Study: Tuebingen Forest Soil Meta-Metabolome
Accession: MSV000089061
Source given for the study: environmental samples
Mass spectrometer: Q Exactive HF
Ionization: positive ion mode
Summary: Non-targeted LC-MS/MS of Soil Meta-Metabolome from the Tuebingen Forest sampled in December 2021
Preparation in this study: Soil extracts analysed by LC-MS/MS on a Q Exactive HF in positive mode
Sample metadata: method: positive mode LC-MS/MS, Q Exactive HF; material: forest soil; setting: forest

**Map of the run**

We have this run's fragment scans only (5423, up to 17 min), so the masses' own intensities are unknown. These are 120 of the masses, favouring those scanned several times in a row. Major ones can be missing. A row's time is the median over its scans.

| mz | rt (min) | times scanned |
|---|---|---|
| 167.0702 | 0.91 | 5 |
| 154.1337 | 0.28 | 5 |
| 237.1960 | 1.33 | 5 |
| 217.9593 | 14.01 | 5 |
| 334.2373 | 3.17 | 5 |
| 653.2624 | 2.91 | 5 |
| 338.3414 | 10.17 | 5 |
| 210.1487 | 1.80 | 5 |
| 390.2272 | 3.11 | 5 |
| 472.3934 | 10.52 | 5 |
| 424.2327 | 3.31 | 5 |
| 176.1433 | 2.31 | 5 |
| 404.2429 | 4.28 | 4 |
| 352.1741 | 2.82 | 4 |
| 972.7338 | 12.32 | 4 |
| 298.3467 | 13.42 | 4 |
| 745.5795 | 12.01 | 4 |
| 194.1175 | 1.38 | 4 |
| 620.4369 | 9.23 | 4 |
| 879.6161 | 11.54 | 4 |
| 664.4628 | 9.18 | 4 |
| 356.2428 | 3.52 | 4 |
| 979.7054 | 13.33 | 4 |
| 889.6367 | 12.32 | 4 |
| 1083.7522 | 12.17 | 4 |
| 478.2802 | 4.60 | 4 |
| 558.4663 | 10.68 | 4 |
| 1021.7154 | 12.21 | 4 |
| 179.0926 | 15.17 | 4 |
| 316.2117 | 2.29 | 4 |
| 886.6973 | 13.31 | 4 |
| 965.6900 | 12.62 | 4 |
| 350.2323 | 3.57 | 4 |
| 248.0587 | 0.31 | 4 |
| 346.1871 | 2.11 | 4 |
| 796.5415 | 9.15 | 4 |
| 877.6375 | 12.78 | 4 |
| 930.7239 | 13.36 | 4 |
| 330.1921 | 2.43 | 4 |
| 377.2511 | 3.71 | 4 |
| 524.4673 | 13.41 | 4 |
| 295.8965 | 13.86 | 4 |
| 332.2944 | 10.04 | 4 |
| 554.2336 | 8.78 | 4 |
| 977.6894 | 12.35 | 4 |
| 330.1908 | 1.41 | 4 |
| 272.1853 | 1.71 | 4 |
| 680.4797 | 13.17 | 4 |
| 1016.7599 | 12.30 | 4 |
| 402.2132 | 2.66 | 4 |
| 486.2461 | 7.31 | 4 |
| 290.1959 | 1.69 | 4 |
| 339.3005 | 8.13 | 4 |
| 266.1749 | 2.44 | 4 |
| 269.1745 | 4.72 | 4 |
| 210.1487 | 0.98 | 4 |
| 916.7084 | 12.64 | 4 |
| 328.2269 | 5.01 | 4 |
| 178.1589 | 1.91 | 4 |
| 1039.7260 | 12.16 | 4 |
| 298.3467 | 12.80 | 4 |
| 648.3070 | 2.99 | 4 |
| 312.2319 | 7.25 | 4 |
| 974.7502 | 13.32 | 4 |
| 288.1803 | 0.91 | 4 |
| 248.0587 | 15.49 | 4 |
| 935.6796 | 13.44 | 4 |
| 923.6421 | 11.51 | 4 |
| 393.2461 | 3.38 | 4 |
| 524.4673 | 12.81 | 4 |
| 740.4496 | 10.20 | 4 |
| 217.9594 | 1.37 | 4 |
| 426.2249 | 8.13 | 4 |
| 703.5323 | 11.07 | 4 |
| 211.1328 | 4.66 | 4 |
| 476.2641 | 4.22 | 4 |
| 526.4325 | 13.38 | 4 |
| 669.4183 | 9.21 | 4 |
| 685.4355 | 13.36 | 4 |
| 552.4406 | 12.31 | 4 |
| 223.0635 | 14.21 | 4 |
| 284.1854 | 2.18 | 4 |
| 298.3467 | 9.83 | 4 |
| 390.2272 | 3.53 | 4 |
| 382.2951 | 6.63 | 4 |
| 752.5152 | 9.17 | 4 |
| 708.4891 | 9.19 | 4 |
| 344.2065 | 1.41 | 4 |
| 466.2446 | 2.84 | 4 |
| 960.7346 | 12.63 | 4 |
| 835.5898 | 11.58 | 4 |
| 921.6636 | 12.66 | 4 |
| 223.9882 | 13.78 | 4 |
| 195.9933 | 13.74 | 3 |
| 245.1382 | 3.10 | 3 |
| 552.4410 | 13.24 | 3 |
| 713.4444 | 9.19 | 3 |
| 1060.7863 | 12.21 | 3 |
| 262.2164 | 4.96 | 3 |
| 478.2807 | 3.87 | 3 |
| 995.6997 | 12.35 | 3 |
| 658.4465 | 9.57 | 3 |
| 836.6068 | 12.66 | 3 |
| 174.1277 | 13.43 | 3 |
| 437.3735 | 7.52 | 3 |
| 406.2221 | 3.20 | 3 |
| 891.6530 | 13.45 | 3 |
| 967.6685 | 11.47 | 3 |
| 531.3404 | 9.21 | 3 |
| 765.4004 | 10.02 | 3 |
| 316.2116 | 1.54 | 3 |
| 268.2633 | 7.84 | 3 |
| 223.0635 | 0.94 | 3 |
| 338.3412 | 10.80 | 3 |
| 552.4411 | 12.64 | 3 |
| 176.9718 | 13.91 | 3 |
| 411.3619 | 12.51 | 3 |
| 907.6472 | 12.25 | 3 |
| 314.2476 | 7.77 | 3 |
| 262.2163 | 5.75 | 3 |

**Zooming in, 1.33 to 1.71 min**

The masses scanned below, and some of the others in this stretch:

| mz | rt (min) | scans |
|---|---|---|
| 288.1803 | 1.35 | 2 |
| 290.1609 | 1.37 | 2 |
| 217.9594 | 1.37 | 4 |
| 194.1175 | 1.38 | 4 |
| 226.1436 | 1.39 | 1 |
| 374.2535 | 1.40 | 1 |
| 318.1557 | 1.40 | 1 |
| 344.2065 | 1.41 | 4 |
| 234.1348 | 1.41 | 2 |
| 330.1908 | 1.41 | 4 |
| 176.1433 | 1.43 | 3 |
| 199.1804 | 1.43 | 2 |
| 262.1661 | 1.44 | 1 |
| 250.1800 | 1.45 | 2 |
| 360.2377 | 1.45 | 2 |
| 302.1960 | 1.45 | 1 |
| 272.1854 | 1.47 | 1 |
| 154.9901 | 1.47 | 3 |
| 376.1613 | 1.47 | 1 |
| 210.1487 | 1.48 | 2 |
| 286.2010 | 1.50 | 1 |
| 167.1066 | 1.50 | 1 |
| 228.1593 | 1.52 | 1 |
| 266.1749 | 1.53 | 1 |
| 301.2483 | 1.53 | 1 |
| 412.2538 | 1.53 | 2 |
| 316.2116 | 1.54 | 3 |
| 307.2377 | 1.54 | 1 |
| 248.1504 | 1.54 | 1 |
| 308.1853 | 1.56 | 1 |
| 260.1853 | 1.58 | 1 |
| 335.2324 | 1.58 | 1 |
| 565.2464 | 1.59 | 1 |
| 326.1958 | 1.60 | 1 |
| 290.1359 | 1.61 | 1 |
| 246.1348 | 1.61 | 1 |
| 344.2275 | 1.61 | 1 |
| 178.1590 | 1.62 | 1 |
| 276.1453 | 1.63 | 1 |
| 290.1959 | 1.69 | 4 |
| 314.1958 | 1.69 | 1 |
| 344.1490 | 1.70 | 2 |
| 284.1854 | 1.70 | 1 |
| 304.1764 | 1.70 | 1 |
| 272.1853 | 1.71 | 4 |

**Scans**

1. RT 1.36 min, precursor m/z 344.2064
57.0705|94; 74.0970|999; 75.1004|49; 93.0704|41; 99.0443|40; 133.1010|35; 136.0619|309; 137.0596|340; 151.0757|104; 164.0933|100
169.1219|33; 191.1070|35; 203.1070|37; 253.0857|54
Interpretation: Best ion formula, uncertain: C17H30NO6+.
Annotated peaks:
  151.0757 C9H11O2+
  137.0596 C8H9O2+
  93.0704 C7H9+
  57.0705 C4H9+

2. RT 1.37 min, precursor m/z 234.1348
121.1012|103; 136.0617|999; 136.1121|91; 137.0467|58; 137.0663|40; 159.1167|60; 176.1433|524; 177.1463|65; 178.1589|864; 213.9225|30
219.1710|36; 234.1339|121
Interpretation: C11H16N5O+; most likely C11H15N5O as [M+H]+. No structure assigned. Much of the strong signal is not assigned to this ion.

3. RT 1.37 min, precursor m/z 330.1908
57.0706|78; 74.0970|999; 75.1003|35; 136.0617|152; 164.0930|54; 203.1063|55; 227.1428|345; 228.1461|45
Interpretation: Ranked ion formulas (unconfirmed): C16H28NO6+, score 0.56. Under C16H28NO6+: fragments: 203.1063 C13H15O2+, 57.0706 C4H9+.

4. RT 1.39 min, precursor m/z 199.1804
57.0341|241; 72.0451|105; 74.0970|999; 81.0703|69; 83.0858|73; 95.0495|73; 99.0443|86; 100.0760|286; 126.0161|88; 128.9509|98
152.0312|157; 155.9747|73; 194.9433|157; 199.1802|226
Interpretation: C11H23N2O+; most likely C11H22N2O as [M+H]+. No structure assigned. Likely class: Organic carbonic acids and derivatives.
Annotated peaks:
  199.1802 C11H23N2O+ (precursor)
  100.0760 C5H10NO+
  95.0495 C6H7O+
  83.0858 C6H11+
  81.0703 C6H9+
  74.0970 C4H12N+
  72.0451 C3H6NO+
  57.0341 C3H5O+
Chance of each structure for C11H22N2O [M+H]+:
  3-cyclohexyl-1,1-diethylurea, CCN(CC)C(=O)NC1CCCCC1, p=0.45
  other, p=0.55

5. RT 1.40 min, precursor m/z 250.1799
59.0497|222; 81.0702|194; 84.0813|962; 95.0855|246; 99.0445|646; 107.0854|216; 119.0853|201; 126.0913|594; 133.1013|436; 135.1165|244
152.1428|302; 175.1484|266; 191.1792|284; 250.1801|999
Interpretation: Ion formula C15H24NO2+; adduct and structure open.
Annotated peaks:
  250.1801 C15H24NO2+ (precursor)
  191.1792 C14H23+
  175.1484 C13H19+
  152.1428 C10H18N+
  126.0913 C7H12NO+
  119.0853 C9H11+
  107.0854 C8H11+
  99.0445 C5H7O2+
  95.0855 C7H11+
  84.0813 C5H10N+
  81.0702 C6H9+
  59.0497 C3H7O+

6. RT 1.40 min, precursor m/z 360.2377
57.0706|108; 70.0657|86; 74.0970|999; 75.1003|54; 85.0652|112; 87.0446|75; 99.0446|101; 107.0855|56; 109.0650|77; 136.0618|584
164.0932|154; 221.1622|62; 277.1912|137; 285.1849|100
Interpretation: Best ion formula, uncertain: C18H34NO6+.
Annotated peaks:
  109.0650 C7H9O+
  107.0855 C8H11+
  99.0446 C5H7O2+
  87.0446 C4H7O2+
  85.0652 C5H9O+
  74.0970 C4H12N+
  70.0657 C4H8N+
  57.0706 C4H9+

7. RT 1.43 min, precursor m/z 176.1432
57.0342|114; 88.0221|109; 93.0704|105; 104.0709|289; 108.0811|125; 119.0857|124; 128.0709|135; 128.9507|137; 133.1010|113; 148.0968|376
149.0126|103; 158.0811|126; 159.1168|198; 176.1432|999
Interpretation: Ion formula C12H18N+; adduct and structure open. This scan alone may not settle the call.

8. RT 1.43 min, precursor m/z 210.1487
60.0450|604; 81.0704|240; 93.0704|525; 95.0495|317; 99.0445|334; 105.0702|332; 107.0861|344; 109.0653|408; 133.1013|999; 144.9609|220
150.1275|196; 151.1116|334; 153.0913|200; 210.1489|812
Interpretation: Ion formula C12H20NO2+; adduct and structure open.
Annotated peaks:
  210.1489 C12H20NO2+ (precursor)
  153.0913 C9H13O2+
  151.1116 C10H15O+
  150.1275 C10H16N+
  109.0653 C7H9O+
  107.0861 C8H11+
  105.0702 C8H9+
  99.0445 C5H7O2+
  95.0495 C6H7O+
  93.0704 C7H9+
  81.0704 C6H9+
  60.0450 C2H6NO+

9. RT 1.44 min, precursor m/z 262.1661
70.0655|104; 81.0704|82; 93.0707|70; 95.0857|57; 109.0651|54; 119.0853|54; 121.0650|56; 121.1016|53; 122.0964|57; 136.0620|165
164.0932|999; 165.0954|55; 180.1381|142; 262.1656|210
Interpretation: Ranked ion formulas (unconfirmed): C13H20N5O+, score 0.59. Under C13H20N5O+: fragment formulas: 180.1381 C11H18NO+, 164.0932 C7H10N5+, 122.0964 C8H12N+, 121.0650 C8H9O+, 119.0853 C9H11+, 109.0651 C7H9O+, 95.0857 C7H11+, 93.0707 C7H9+, 81.0704 C6H9+, 70.0655 C4H8N+.

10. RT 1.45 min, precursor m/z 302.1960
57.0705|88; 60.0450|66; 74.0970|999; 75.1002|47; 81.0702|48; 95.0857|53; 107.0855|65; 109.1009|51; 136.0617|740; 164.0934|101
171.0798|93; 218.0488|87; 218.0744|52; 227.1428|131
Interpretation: Ion formula C15H28NO5+; adduct and structure open.
Annotated peaks:
  171.0798 C12H11O+
  109.1009 C8H13+
  107.0855 C8H11+
  95.0857 C7H11+
  81.0702 C6H9+
  57.0705 C4H9+

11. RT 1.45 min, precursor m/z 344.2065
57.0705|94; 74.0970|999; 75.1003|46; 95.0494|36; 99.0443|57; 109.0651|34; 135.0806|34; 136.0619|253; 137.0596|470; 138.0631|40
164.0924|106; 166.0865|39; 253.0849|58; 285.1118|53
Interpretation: Best ion formula, uncertain: C17H30NO6+.
Annotated peaks:
  164.0924 C6H14NO4+
  137.0596 C8H9O2+
  99.0443 C5H7O2+
  57.0705 C4H9+

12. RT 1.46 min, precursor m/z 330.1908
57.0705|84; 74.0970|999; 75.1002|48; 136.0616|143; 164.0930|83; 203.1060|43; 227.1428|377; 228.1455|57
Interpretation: Low-mass fragments fit 164.0930 C7H10N5+, 74.0970 C4H12N+. Ranked ion formulas (unconfirmed): C16H28NO6+, score 0.25.

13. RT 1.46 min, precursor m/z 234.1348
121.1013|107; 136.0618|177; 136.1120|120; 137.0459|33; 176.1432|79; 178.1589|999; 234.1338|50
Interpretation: Best ion formula, uncertain: C11H16N5O+. This scan alone may not settle the call. Much of the strong signal is not assigned to this ion.

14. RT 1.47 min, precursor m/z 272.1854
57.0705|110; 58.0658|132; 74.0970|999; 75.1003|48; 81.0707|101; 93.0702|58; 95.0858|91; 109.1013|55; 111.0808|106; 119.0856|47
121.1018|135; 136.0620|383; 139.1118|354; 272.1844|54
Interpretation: Ion formula C14H26NO4+; adduct and structure open.
Annotated peaks:
  272.1844 C14H26NO4+ (precursor)
  139.1118 C9H15O+
  119.0856 C9H11+
  111.0808 C7H11O+
  109.1013 C8H13+
  95.0858 C7H11+
  93.0702 C7H9+
  81.0707 C6H9+
  57.0705 C4H9+

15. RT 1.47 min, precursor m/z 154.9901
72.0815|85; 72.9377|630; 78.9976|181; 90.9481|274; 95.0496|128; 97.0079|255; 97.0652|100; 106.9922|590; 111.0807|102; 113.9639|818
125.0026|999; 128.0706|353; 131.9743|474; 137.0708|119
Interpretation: Likely iron adduct ion: FeC4H7N2O+.

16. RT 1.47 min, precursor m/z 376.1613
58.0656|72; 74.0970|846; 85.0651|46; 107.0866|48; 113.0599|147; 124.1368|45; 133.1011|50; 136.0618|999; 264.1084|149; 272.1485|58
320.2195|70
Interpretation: Low-mass fragments fit 113.0599 C6H9O2+, 74.0970 C4H12N+, 58.0656 C3H8N+.

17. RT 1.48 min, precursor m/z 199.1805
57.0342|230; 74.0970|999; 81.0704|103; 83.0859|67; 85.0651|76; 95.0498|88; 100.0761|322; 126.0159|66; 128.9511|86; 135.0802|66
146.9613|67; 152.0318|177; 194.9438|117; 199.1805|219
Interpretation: C11H23N2O+; most likely C11H22N2O as [M+H]+. No structure assigned. Likely class: Organic carbonic acids and derivatives.
Annotated peaks:
  199.1805 C11H23N2O+ (precursor)
  100.0761 C5H10NO+
  95.0498 C6H7O+
  85.0651 C5H9O+
  83.0859 C6H11+
  81.0704 C6H9+
  74.0970 C4H12N+
  57.0342 C3H5O+
Chance of each structure for C11H22N2O [M+H]+:
  3-cyclohexyl-1,1-diethylurea, CCN(CC)C(=O)NC1CCCCC1, p=0.45
  other, p=0.55

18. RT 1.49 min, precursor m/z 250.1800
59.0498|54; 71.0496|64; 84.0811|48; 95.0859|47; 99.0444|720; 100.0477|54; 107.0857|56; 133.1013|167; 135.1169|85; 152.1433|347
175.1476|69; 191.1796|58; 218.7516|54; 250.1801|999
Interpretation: Ion formula C15H24NO2+; adduct and structure open.
Annotated peaks:
  250.1801 C15H24NO2+ (precursor)
  191.1796 C14H23+
  175.1476 C13H19+
  152.1433 C10H18N+
  107.0857 C8H11+
  99.0444 C5H7O2+
  95.0859 C7H11+
  84.0811 C5H10N+
  71.0496 C4H7O+
  59.0498 C3H7O+

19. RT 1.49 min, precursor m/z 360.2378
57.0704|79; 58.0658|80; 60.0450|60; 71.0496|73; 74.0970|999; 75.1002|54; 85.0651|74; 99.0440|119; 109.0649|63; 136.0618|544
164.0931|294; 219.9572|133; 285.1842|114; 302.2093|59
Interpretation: Best ion formula, uncertain: C18H34NO6+.
Annotated peaks:
  109.0649 C7H9O+
  99.0440 C5H7O2+
  85.0651 C5H9O+
  74.0970 C4H12N+
  71.0496 C4H7O+
  60.0450 C2H6NO+
  58.0658 C3H8N+
  57.0704 C4H9+

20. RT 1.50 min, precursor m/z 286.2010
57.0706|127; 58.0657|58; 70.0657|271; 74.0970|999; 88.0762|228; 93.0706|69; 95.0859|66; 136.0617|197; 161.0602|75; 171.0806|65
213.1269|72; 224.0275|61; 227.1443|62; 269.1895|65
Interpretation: Ion formula C15H28NO4+; adduct and structure open.
Annotated peaks:
  95.0859 C7H11+
  93.0706 C7H9+
  57.0706 C4H9+

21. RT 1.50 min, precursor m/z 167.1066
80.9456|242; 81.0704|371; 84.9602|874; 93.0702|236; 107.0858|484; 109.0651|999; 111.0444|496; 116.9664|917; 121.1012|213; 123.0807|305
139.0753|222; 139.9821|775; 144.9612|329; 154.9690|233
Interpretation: C10H15O2+; most likely C10H14O2 as [M+H]+. No structure assigned.
Annotated peaks:
  139.0753 C8H11O2+
  123.0807 C8H11O+
  111.0444 C6H7O2+
  109.0651 C7H9O+
  107.0858 C8H11+
  93.0702 C7H9+
  81.0704 C6H9+

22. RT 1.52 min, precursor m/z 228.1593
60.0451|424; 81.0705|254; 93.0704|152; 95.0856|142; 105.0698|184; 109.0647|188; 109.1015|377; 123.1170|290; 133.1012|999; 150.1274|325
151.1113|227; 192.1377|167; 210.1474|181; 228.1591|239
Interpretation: Ion formula C12H22NO3+; adduct and structure open.
Annotated peaks:
  228.1591 C12H22NO3+ (precursor)
  192.1377 C12H18NO+
  151.1113 C10H15O+
  150.1274 C10H16N+
  109.1015 C8H13+
  109.0647 C7H9O+
  105.0698 C8H9+
  95.0856 C7H11+
  93.0704 C7H9+
  81.0705 C6H9+
  60.0451 C2H6NO+

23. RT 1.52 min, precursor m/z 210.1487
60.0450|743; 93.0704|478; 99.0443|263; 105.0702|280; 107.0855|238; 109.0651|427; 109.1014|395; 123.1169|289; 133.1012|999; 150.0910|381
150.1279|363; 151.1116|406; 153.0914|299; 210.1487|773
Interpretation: Ion formula C12H20NO2+; adduct and structure open.
Annotated peaks:
  210.1487 C12H20NO2+ (precursor)
  153.0914 C9H13O2+
  151.1116 C10H15O+
  150.1279 C10H16N+
  150.0910 C9H12NO+
  109.1014 C8H13+
  109.0651 C7H9O+
  107.0855 C8H11+
  105.0702 C8H9+
  99.0443 C5H7O2+
  93.0704 C7H9+
  60.0450 C2H6NO+

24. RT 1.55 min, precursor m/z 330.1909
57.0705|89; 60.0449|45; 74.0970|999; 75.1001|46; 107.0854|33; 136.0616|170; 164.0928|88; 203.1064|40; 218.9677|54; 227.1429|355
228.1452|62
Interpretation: Ranked ion formulas (unconfirmed): C16H28NO6+, score 0.54. Under C16H28NO6+: fragments: 203.1064 C13H15O2+, 164.0928 C6H14NO4+, 57.0705 C4H9+.

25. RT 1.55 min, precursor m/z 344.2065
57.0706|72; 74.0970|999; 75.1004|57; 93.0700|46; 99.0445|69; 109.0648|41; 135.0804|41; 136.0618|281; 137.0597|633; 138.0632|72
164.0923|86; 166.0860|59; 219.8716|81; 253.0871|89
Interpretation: Best ion formula, uncertain: C17H30NO6+.
Annotated peaks:
  166.0860 C9H12NO2+
  164.0923 C6H14NO4+
  137.0597 C8H9O2+
  135.0804 C9H11O+
  109.0648 C7H9O+
  99.0445 C5H7O2+
  93.0700 C7H9+
  57.0706 C4H9+

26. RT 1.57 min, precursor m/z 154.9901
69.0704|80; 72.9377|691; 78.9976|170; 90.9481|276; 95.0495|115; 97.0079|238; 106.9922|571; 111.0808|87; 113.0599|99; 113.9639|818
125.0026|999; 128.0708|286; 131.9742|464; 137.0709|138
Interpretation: Likely iron adduct ion: FeC4H7N2O+.

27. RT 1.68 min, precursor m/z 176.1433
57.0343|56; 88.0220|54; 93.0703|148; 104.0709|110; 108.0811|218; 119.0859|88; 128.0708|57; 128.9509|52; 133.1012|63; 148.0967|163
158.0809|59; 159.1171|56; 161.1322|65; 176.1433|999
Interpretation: Ion formula C12H18N+; adduct and structure open. This scan alone may not settle the call.

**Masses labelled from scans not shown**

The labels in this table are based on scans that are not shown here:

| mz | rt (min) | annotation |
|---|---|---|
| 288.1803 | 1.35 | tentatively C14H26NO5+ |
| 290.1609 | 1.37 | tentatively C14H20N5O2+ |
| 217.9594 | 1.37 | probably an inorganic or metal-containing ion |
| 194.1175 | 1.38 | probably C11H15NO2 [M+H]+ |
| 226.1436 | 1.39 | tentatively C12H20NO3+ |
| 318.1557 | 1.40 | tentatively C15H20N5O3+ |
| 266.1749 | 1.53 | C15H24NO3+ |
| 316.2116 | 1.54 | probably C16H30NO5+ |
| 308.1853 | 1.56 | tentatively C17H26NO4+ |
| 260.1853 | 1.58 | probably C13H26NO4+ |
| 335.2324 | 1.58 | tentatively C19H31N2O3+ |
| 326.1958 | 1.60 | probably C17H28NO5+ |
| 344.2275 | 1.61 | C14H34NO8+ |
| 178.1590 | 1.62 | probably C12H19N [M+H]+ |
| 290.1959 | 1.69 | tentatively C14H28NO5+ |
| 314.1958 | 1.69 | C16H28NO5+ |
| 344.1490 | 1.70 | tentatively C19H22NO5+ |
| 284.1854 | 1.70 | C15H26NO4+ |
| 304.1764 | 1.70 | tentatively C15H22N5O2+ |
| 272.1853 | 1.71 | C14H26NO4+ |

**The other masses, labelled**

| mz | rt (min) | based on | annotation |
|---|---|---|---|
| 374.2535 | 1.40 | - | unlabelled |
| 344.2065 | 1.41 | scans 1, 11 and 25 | tentatively C17H30NO6+ |
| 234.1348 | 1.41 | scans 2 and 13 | probably C11H15N5O [M+H]+ (the spectrum may be mixed) |
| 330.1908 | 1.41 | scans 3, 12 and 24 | unlabelled |
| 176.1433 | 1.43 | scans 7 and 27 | probably C12H18N+ |
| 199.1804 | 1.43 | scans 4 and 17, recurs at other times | probably C11H22N2O [M+H]+ (perhaps background, or a peak's tail) |
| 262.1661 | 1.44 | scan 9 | unlabelled |
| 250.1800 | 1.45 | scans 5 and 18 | C15H24NO2+ |
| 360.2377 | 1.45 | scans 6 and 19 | tentatively C18H34NO6+ |
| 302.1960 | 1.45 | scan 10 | C15H28NO5+ |
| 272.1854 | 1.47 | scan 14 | C14H26NO4+ |
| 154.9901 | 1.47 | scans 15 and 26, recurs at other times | probably an iron adduct ion (perhaps background, or a peak's tail) |
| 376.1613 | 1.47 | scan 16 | unlabelled |
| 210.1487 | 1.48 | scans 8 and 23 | C12H20NO2+ |
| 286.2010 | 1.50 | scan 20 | C15H28NO4+ |
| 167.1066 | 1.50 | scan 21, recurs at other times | probably C10H14O2 [M+H]+ (perhaps background, or a peak's tail) |
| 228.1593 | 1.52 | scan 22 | C12H22NO3+ |
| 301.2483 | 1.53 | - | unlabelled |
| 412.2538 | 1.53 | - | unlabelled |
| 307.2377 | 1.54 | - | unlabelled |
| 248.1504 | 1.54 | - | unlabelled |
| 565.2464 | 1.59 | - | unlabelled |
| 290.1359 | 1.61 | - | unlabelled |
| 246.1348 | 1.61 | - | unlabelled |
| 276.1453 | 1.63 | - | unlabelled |